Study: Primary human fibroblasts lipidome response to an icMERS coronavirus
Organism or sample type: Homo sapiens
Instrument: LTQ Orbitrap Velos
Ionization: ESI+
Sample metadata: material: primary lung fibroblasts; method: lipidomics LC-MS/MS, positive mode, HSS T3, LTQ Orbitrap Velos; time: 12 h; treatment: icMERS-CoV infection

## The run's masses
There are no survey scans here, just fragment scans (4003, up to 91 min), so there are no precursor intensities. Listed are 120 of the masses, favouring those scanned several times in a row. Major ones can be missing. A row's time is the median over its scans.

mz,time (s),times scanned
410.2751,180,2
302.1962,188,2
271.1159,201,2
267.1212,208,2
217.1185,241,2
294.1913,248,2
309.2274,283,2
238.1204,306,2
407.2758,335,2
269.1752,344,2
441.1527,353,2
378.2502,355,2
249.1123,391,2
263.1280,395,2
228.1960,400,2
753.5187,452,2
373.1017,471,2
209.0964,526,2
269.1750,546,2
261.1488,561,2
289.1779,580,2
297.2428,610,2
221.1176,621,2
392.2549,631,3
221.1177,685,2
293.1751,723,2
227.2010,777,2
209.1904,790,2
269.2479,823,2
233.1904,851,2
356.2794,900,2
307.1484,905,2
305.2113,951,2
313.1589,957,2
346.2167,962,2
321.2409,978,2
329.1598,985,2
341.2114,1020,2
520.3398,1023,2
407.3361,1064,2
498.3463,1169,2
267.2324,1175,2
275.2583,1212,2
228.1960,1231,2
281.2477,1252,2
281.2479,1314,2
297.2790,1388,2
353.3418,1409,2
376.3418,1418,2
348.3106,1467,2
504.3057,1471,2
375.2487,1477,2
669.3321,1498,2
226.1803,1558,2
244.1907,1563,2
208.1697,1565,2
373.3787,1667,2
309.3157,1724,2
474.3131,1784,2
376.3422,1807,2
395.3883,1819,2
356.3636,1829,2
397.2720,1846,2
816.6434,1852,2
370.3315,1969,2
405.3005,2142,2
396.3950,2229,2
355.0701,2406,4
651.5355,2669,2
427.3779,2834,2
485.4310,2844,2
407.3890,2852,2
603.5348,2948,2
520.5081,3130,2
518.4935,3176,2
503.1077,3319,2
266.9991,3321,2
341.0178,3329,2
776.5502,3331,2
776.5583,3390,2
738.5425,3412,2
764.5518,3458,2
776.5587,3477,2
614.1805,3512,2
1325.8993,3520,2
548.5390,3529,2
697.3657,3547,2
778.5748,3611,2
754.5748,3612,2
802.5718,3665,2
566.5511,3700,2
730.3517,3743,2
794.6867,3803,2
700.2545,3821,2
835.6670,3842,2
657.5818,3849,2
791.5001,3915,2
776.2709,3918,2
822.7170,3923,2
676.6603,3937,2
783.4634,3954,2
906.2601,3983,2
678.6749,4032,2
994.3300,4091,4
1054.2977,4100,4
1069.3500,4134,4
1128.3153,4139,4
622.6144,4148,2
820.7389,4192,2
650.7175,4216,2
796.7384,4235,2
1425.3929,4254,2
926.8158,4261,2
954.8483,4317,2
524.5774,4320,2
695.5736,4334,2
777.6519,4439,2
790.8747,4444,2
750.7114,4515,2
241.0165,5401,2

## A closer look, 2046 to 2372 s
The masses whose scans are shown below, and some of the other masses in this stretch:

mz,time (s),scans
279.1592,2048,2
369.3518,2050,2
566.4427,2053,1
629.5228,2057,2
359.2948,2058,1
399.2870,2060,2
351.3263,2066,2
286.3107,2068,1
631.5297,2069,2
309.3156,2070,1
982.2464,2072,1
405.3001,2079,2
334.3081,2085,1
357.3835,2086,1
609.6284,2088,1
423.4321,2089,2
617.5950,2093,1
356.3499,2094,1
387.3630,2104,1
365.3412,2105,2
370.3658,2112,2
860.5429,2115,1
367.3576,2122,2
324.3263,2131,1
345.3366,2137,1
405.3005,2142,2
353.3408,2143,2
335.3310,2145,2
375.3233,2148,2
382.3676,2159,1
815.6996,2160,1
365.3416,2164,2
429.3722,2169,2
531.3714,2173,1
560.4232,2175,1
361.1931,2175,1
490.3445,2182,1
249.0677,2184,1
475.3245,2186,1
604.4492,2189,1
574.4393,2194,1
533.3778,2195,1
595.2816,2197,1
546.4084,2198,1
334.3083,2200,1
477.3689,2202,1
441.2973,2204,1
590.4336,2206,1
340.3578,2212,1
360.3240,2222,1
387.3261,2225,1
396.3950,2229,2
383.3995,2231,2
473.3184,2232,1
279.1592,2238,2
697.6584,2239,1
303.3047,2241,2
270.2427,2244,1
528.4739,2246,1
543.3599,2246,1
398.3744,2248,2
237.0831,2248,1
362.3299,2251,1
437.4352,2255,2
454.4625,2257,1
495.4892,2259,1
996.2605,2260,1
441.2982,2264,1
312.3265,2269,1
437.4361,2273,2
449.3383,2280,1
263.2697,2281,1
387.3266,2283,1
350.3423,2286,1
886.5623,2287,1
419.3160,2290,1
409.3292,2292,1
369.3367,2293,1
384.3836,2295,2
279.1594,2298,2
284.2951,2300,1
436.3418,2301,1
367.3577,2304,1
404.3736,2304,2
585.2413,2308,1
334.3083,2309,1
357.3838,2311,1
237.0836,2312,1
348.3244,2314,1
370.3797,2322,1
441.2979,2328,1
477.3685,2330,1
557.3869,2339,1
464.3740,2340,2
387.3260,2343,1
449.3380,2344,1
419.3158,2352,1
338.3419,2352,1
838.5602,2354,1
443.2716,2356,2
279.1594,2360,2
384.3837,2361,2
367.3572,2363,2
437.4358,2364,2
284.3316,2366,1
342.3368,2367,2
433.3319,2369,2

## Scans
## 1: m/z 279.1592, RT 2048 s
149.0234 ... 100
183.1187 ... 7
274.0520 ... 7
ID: Likely formula C16H22O4 ([M+H]+, ion C16H23O4+). Estimated probability 0.78. Class: Benzene and substituted derivatives.
Peaks:
149.0234 C8H5O3+
Possible structures for C16H22O4 [M+H]+ (probability):
Dibutyl phthalate, CCCCOC(=O)c1ccccc1C(=O)OCCCC, p=0.30
Diisobutyl phthalate, CC(C)COC(=O)c1ccccc1C(=O)OCC(C)C, p=0.06
Octyl hydrogen phthalate, CCCCCCCCOC(=O)c1ccccc1C(=O)O, p=0.05
other, p=0.59

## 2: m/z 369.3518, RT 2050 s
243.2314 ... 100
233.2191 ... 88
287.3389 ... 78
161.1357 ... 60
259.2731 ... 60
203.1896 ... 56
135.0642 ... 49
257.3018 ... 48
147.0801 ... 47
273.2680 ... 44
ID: Ion formula C27H45+; adduct and structure open. This scan alone may not settle the call. Much of the strong signal is not assigned to this ion.

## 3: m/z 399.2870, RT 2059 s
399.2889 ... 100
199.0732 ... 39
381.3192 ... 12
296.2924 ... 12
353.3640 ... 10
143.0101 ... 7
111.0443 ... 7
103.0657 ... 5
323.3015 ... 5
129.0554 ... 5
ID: Fragments with one fitting formula: 129.0554 C6H9O3+, 111.0443 C6H7O2+. No formula scored well. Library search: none.

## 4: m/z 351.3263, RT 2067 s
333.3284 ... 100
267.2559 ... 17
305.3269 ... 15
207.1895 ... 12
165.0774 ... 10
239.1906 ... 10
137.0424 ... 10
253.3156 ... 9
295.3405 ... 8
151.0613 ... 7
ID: Ion formula C23H43O2+; adduct and structure open. This scan alone may not settle the call. Much of the strong signal is not assigned to this ion.

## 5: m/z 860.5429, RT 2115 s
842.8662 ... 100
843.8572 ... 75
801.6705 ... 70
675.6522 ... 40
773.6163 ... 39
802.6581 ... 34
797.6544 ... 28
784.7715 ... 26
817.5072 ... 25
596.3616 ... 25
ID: Tentative composition C48H79NO10P+. Much of the strong signal is not assigned to this ion.

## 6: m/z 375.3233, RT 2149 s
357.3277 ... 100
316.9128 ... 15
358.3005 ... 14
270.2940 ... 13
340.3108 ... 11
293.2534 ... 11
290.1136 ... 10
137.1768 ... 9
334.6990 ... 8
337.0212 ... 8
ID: Tentative composition C23H44NaO2+. This ion alone may not settle the call. Much of the strong signal is not assigned to this ion.

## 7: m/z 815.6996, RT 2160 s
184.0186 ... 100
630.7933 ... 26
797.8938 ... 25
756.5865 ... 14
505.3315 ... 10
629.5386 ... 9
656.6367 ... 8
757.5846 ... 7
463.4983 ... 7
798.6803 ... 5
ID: Tentative composition C47H96N2O6P+.

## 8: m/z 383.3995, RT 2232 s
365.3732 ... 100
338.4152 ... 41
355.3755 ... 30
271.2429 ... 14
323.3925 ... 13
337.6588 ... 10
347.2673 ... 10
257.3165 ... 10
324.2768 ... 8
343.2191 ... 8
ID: Ion formula C24H51N2O+; adduct and structure open. This scan alone may not settle the call. Much of the strong signal is not assigned to this ion.

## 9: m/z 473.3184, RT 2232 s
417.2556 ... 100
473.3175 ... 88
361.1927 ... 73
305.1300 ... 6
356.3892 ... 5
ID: Likely formula C29H45O3P ([M+H]+, ion C29H46O3P+). Estimated probability 0.70. Class: Benzene and substituted derivatives.
Peaks:
305.1300 C17H22O3P+
361.1927 C21H30O3P+
417.2556 C25H38O3P+
473.3175 precursor

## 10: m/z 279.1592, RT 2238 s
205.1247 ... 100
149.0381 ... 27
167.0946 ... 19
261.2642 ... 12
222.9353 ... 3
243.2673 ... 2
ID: Ion formula C16H23O4+; adduct and structure open. This scan alone may not settle the call. Much of the strong signal is not assigned to this ion.

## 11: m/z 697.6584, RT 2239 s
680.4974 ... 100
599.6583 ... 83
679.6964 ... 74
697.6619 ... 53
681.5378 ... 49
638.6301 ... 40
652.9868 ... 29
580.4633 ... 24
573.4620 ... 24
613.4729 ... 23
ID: Tentative composition C44H86N2NaO2+. This ion alone may not settle the call. Much of the strong signal is not assigned to this ion.

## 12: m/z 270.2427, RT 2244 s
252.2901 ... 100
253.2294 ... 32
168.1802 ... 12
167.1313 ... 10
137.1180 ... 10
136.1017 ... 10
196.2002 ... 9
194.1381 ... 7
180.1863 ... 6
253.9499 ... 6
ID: Likely formula C16H31NO2 ([M+H]+, ion C16H32NO2+). Much of the strong signal is not assigned to this ion.

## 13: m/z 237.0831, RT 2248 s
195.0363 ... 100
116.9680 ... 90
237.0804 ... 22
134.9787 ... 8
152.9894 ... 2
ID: Likely inorganic or metal-containing ion. Estimated probability 0.93.

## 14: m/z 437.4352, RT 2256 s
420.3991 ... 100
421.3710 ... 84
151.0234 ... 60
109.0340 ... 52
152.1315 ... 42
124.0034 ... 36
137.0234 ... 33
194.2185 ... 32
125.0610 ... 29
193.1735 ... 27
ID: Tentative composition C29H57O2+. This scan alone may not settle the call. Much of the strong signal is not assigned to this ion.

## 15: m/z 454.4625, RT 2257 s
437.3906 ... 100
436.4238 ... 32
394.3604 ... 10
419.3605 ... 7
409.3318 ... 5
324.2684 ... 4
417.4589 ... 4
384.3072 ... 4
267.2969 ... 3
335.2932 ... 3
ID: Tentative composition C29H60NO2+. This scan alone may not settle the call. Much of the strong signal is not assigned to this ion.

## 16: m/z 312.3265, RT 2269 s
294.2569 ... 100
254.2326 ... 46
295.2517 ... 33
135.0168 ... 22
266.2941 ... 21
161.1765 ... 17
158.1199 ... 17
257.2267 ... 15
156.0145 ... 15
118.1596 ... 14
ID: Ion formula C20H42NO+; adduct and structure open. This scan alone may not settle the call. Much of the strong signal is not assigned to this ion.

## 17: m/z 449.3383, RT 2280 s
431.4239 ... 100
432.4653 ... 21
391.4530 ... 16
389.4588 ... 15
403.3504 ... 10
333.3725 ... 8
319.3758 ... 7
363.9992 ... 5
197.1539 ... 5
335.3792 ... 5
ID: Tentative composition C26H45N2O4+. This scan alone may not settle the call. Much of the strong signal is not assigned to this ion.

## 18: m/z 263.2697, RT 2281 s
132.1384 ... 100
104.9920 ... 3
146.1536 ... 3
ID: Tentative composition C14H35N2O2+. Estimated probability 0.74.
Peaks:
132.1384 C7H18NO+

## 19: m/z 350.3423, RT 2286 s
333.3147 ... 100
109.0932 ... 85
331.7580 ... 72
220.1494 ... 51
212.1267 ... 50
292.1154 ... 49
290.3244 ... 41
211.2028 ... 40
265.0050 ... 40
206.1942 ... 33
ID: Tentative composition C23H44NO+.

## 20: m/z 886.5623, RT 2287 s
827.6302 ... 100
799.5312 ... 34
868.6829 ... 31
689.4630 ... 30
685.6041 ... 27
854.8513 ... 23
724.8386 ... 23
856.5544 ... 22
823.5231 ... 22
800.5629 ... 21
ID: Precursor loses CH2O to 856.5544, C3H2O3 to 800.5629. No formula scored well. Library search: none.

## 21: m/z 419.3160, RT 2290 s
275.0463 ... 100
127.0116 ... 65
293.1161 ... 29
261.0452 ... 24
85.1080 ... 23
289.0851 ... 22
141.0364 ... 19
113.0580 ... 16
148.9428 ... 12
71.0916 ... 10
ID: Tentative composition C26H43O4+. This scan alone may not settle the call. Much of the strong signal is not assigned to this ion.

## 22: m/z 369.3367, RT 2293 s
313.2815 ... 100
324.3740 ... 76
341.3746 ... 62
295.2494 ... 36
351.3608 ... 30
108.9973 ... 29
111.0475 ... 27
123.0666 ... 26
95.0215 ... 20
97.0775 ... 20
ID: Ion formula C23H45O3+; adduct and structure open. This scan alone may not settle the call. Much of the strong signal is not assigned to this ion.

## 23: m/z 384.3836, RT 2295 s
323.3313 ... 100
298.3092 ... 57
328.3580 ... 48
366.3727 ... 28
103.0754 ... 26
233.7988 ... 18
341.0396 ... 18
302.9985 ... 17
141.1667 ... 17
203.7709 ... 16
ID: Ion formula C24H50NO2+; adduct and structure open. Estimated probability 0.98.
Peaks:
103.0754 C5H11O2+
298.3092 C19H40NO+
323.3313 C22H43O+
328.3580 C21H46NO+
366.3727 C24H48NO+

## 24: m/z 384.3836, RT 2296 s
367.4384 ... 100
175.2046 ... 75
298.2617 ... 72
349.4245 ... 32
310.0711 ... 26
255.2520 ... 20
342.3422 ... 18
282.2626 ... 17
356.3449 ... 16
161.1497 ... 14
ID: Ion formula C24H50NO2+; adduct and structure open. Much of the strong signal is not assigned to this ion.

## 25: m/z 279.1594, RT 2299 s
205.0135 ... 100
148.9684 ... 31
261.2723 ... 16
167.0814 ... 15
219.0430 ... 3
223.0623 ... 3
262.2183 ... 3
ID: Ion formula C16H23O4+; adduct and structure open. This scan alone may not settle the call. Much of the strong signal is not assigned to this ion.

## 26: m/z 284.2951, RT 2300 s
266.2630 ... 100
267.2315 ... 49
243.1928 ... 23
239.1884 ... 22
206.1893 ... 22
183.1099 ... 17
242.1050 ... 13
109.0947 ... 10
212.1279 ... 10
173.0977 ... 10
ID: Tentative composition C18H38NO+. Much of the strong signal is not assigned to this ion.

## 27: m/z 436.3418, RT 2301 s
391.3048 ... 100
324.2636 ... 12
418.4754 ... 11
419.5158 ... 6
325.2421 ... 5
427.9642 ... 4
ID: Ion formula C26H46NO4+; adduct and structure open. This scan alone may not settle the call.

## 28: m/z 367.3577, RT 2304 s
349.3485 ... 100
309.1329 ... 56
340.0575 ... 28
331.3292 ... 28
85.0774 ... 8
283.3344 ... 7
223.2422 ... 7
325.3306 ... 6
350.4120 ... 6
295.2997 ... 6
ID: Tentative composition C24H47O2+. Much of the strong signal is not assigned to this ion.

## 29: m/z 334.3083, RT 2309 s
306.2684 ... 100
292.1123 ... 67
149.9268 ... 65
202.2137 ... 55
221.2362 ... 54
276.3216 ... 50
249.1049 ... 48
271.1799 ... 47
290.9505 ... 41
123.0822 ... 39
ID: No formula scored well. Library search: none.

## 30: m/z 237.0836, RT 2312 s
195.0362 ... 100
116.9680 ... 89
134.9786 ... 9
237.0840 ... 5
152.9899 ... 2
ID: Likely inorganic or metal-containing ion. Estimated probability 0.93.

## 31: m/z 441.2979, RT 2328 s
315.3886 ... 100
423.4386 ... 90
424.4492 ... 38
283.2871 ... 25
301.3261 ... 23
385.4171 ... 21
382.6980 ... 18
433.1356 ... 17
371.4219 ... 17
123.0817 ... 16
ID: Ion formula C26H42NaO4+; adduct and structure open. This ion alone may not settle the call.

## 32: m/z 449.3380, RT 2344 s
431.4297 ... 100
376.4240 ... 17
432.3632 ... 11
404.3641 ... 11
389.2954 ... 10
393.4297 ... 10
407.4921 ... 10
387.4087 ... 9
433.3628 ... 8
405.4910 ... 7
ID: Tentative composition C26H45N2O4+. This scan alone may not settle the call. Much of the strong signal is not assigned to this ion.

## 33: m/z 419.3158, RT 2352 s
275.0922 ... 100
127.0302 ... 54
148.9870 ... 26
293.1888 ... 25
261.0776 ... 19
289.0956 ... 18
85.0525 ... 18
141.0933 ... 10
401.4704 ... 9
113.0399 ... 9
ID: Tentative composition C26H43O4+. This scan alone may not settle the call. Much of the strong signal is not assigned to this ion.

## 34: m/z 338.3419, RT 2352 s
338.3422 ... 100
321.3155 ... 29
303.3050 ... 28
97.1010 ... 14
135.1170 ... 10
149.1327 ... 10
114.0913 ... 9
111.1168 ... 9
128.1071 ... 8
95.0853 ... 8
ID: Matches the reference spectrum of FA 22:1 amide: C22H43NO, ion [M+H]+. (fatty acid amide).
Peaks:
97.1010 C7H13+
111.1168 C8H15+
114.0913 C6H12NO+
128.1071 C7H14NO+
135.1170 C10H15+
149.1327 C11H17+
303.3050 C22H39+
321.3155 C22H41O+
338.3422 precursor

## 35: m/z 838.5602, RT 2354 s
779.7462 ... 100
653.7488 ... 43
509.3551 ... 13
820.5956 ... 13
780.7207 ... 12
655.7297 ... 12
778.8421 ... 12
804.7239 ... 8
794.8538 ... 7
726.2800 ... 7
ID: Tentative composition C46H81NO10P+. This ion alone may not settle the call. Much of the strong signal is not assigned to this ion.

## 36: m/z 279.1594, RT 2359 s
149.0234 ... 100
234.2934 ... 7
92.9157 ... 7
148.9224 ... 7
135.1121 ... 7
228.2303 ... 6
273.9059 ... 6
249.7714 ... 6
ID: Likely formula C16H22O4 ([M+H]+, ion C16H23O4+). Estimated probability 0.96. Class: Benzene and substituted derivatives.
Peaks:
149.0234 C8H5O3+

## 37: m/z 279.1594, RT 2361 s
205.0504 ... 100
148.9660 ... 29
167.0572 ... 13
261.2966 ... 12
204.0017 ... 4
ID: Ion formula C16H23O4+; adduct and structure open. This scan alone may not settle the call. Much of the strong signal is not assigned to this ion.

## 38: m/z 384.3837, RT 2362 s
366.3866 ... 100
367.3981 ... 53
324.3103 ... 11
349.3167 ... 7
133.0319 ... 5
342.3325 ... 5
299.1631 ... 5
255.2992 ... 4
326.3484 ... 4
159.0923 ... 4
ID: Tentative composition C24H50NO2+. Much of the strong signal is not assigned to this ion.

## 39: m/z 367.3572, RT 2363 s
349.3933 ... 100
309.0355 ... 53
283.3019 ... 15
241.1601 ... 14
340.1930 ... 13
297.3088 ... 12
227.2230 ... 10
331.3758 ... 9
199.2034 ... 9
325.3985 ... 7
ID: Tentative composition C24H47O2+. Much of the strong signal is not assigned to this ion.

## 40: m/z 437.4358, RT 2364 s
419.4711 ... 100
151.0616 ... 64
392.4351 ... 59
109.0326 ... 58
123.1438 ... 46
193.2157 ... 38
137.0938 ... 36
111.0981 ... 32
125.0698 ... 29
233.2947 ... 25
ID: Ion formula C29H57O2+; adduct and structure open. This scan alone may not settle the call. Much of the strong signal is not assigned to this ion.

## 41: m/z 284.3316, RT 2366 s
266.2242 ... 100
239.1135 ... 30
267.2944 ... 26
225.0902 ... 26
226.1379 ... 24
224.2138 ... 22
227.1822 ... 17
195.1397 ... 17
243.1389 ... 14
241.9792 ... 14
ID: Tentative composition C19H42N+. Much of the strong signal is not assigned to this ion.

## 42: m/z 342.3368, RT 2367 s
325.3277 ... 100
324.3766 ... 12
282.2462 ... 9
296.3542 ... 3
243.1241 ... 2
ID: Tentative composition C21H44NO2+. Much of the strong signal is not assigned to this ion.

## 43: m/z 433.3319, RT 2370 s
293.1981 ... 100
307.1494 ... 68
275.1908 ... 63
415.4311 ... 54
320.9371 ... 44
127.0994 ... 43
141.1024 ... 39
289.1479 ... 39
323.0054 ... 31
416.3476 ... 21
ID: Tentative composition C27H45O4+. This scan alone may not settle the call. Much of the strong signal is not assigned to this ion.

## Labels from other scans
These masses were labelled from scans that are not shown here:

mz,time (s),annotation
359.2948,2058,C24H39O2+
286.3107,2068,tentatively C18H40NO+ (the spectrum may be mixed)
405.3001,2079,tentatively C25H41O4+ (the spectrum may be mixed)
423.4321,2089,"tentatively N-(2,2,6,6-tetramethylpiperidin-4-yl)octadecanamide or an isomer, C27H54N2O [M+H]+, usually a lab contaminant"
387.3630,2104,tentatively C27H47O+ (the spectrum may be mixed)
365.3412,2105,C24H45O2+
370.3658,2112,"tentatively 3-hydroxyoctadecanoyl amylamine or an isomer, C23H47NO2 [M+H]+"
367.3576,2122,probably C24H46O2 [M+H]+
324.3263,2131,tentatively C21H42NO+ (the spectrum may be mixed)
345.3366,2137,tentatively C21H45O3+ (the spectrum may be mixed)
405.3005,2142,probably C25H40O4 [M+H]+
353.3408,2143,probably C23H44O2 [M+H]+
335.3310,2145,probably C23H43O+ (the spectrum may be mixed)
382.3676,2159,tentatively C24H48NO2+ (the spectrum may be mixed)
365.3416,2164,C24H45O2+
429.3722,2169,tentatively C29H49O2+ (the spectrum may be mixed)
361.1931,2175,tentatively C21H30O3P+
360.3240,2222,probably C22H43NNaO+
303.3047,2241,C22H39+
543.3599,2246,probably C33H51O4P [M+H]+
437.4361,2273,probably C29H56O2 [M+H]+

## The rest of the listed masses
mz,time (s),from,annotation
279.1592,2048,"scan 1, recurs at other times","probably C16H22O4 [M+H]+ (perhaps background, or a peak's tail)"
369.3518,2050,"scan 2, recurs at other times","probably C27H45+ (the spectrum may be mixed) (perhaps background, or a peak's tail)"
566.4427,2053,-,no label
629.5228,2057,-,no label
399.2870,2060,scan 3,no label
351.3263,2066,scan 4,probably C23H43O2+ (the spectrum may be mixed)
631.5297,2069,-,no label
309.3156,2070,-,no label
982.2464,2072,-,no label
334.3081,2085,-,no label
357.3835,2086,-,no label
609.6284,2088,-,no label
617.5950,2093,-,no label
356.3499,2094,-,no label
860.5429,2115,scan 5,tentatively C48H79NO10P+ (the spectrum may be mixed)
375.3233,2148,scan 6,tentatively C23H44NaO2+ (the spectrum may be mixed)
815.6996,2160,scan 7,tentatively C47H96N2O6P+
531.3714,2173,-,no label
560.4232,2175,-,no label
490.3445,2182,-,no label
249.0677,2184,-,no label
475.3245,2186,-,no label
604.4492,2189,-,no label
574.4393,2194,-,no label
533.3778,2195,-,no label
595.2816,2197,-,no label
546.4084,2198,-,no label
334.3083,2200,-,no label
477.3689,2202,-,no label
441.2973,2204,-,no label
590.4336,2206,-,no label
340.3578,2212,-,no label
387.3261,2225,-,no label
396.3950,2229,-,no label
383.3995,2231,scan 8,probably C24H51N2O+ (the spectrum may be mixed)
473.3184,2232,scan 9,probably C29H45O3P [M+H]+
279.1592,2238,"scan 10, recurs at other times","probably C16H23O4+ (the spectrum may be mixed) (perhaps background, or a peak's tail)"
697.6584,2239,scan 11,tentatively C44H86N2NaO2+ (the spectrum may be mixed)
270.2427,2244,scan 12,probably C16H31NO2 [M+H]+ (the spectrum may be mixed)
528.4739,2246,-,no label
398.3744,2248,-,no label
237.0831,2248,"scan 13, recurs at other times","probably an inorganic or metal-containing ion (perhaps background, or a peak's tail)"
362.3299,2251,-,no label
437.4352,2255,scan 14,tentatively C29H57O2+ (the spectrum may be mixed)
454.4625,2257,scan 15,tentatively C29H60NO2+ (the spectrum may be mixed)
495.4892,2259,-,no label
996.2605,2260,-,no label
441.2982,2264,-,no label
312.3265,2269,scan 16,probably C20H42NO+ (the spectrum may be mixed)
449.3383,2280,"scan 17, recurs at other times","tentatively C26H45N2O4+ (the spectrum may be mixed) (perhaps background, or a peak's tail)"
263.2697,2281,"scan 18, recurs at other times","tentatively C14H35N2O2+ (perhaps background, or a peak's tail)"
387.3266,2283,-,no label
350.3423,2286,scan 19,tentatively C23H44NO+
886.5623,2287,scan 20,no label
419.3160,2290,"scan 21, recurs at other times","tentatively C26H43O4+ (the spectrum may be mixed) (perhaps background, or a peak's tail)"
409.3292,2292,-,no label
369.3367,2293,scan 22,probably C23H45O3+ (the spectrum may be mixed)
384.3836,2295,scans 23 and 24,C24H50NO2+
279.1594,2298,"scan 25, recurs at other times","probably C16H23O4+ (the spectrum may be mixed) (perhaps background, or a peak's tail)"
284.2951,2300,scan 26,tentatively C18H38NO+ (the spectrum may be mixed)
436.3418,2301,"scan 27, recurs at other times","probably C26H46NO4+ (perhaps background, or a peak's tail)"
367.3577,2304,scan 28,tentatively C24H47O2+ (the spectrum may be mixed)
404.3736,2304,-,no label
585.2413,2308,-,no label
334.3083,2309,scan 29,no label
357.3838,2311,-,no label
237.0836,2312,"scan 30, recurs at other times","probably an inorganic or metal-containing ion (perhaps background, or a peak's tail)"
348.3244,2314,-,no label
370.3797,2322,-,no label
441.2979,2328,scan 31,probably C26H42NaO4+
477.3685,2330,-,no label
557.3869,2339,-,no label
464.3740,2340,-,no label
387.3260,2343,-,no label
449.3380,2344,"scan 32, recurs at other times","tentatively C26H45N2O4+ (the spectrum may be mixed) (perhaps background, or a peak's tail)"
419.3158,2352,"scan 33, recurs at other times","tentatively C26H43O4+ (the spectrum may be mixed) (perhaps background, or a peak's tail)"
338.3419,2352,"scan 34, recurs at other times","putatively FA 22:1 amide, C22H43NO [M+H]+, usually a lab contaminant (perhaps background, or a peak's tail)"
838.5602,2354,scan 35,tentatively C46H81NO10P+ (the spectrum may be mixed)
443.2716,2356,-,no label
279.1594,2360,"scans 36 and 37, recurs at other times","probably C16H22O4 [M+H]+ (perhaps background, or a peak's tail)"
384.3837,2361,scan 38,tentatively C24H50NO2+ (the spectrum may be mixed)
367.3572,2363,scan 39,tentatively C24H47O2+ (the spectrum may be mixed)
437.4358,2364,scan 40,probably C29H57O2+ (the spectrum may be mixed)
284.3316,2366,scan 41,tentatively C19H42N+ (the spectrum may be mixed)
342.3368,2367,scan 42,tentatively C21H44NO2+ (the spectrum may be mixed)
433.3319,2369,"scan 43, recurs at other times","tentatively C27H45O4+ (the spectrum may be mixed) (perhaps background, or a peak's tail)"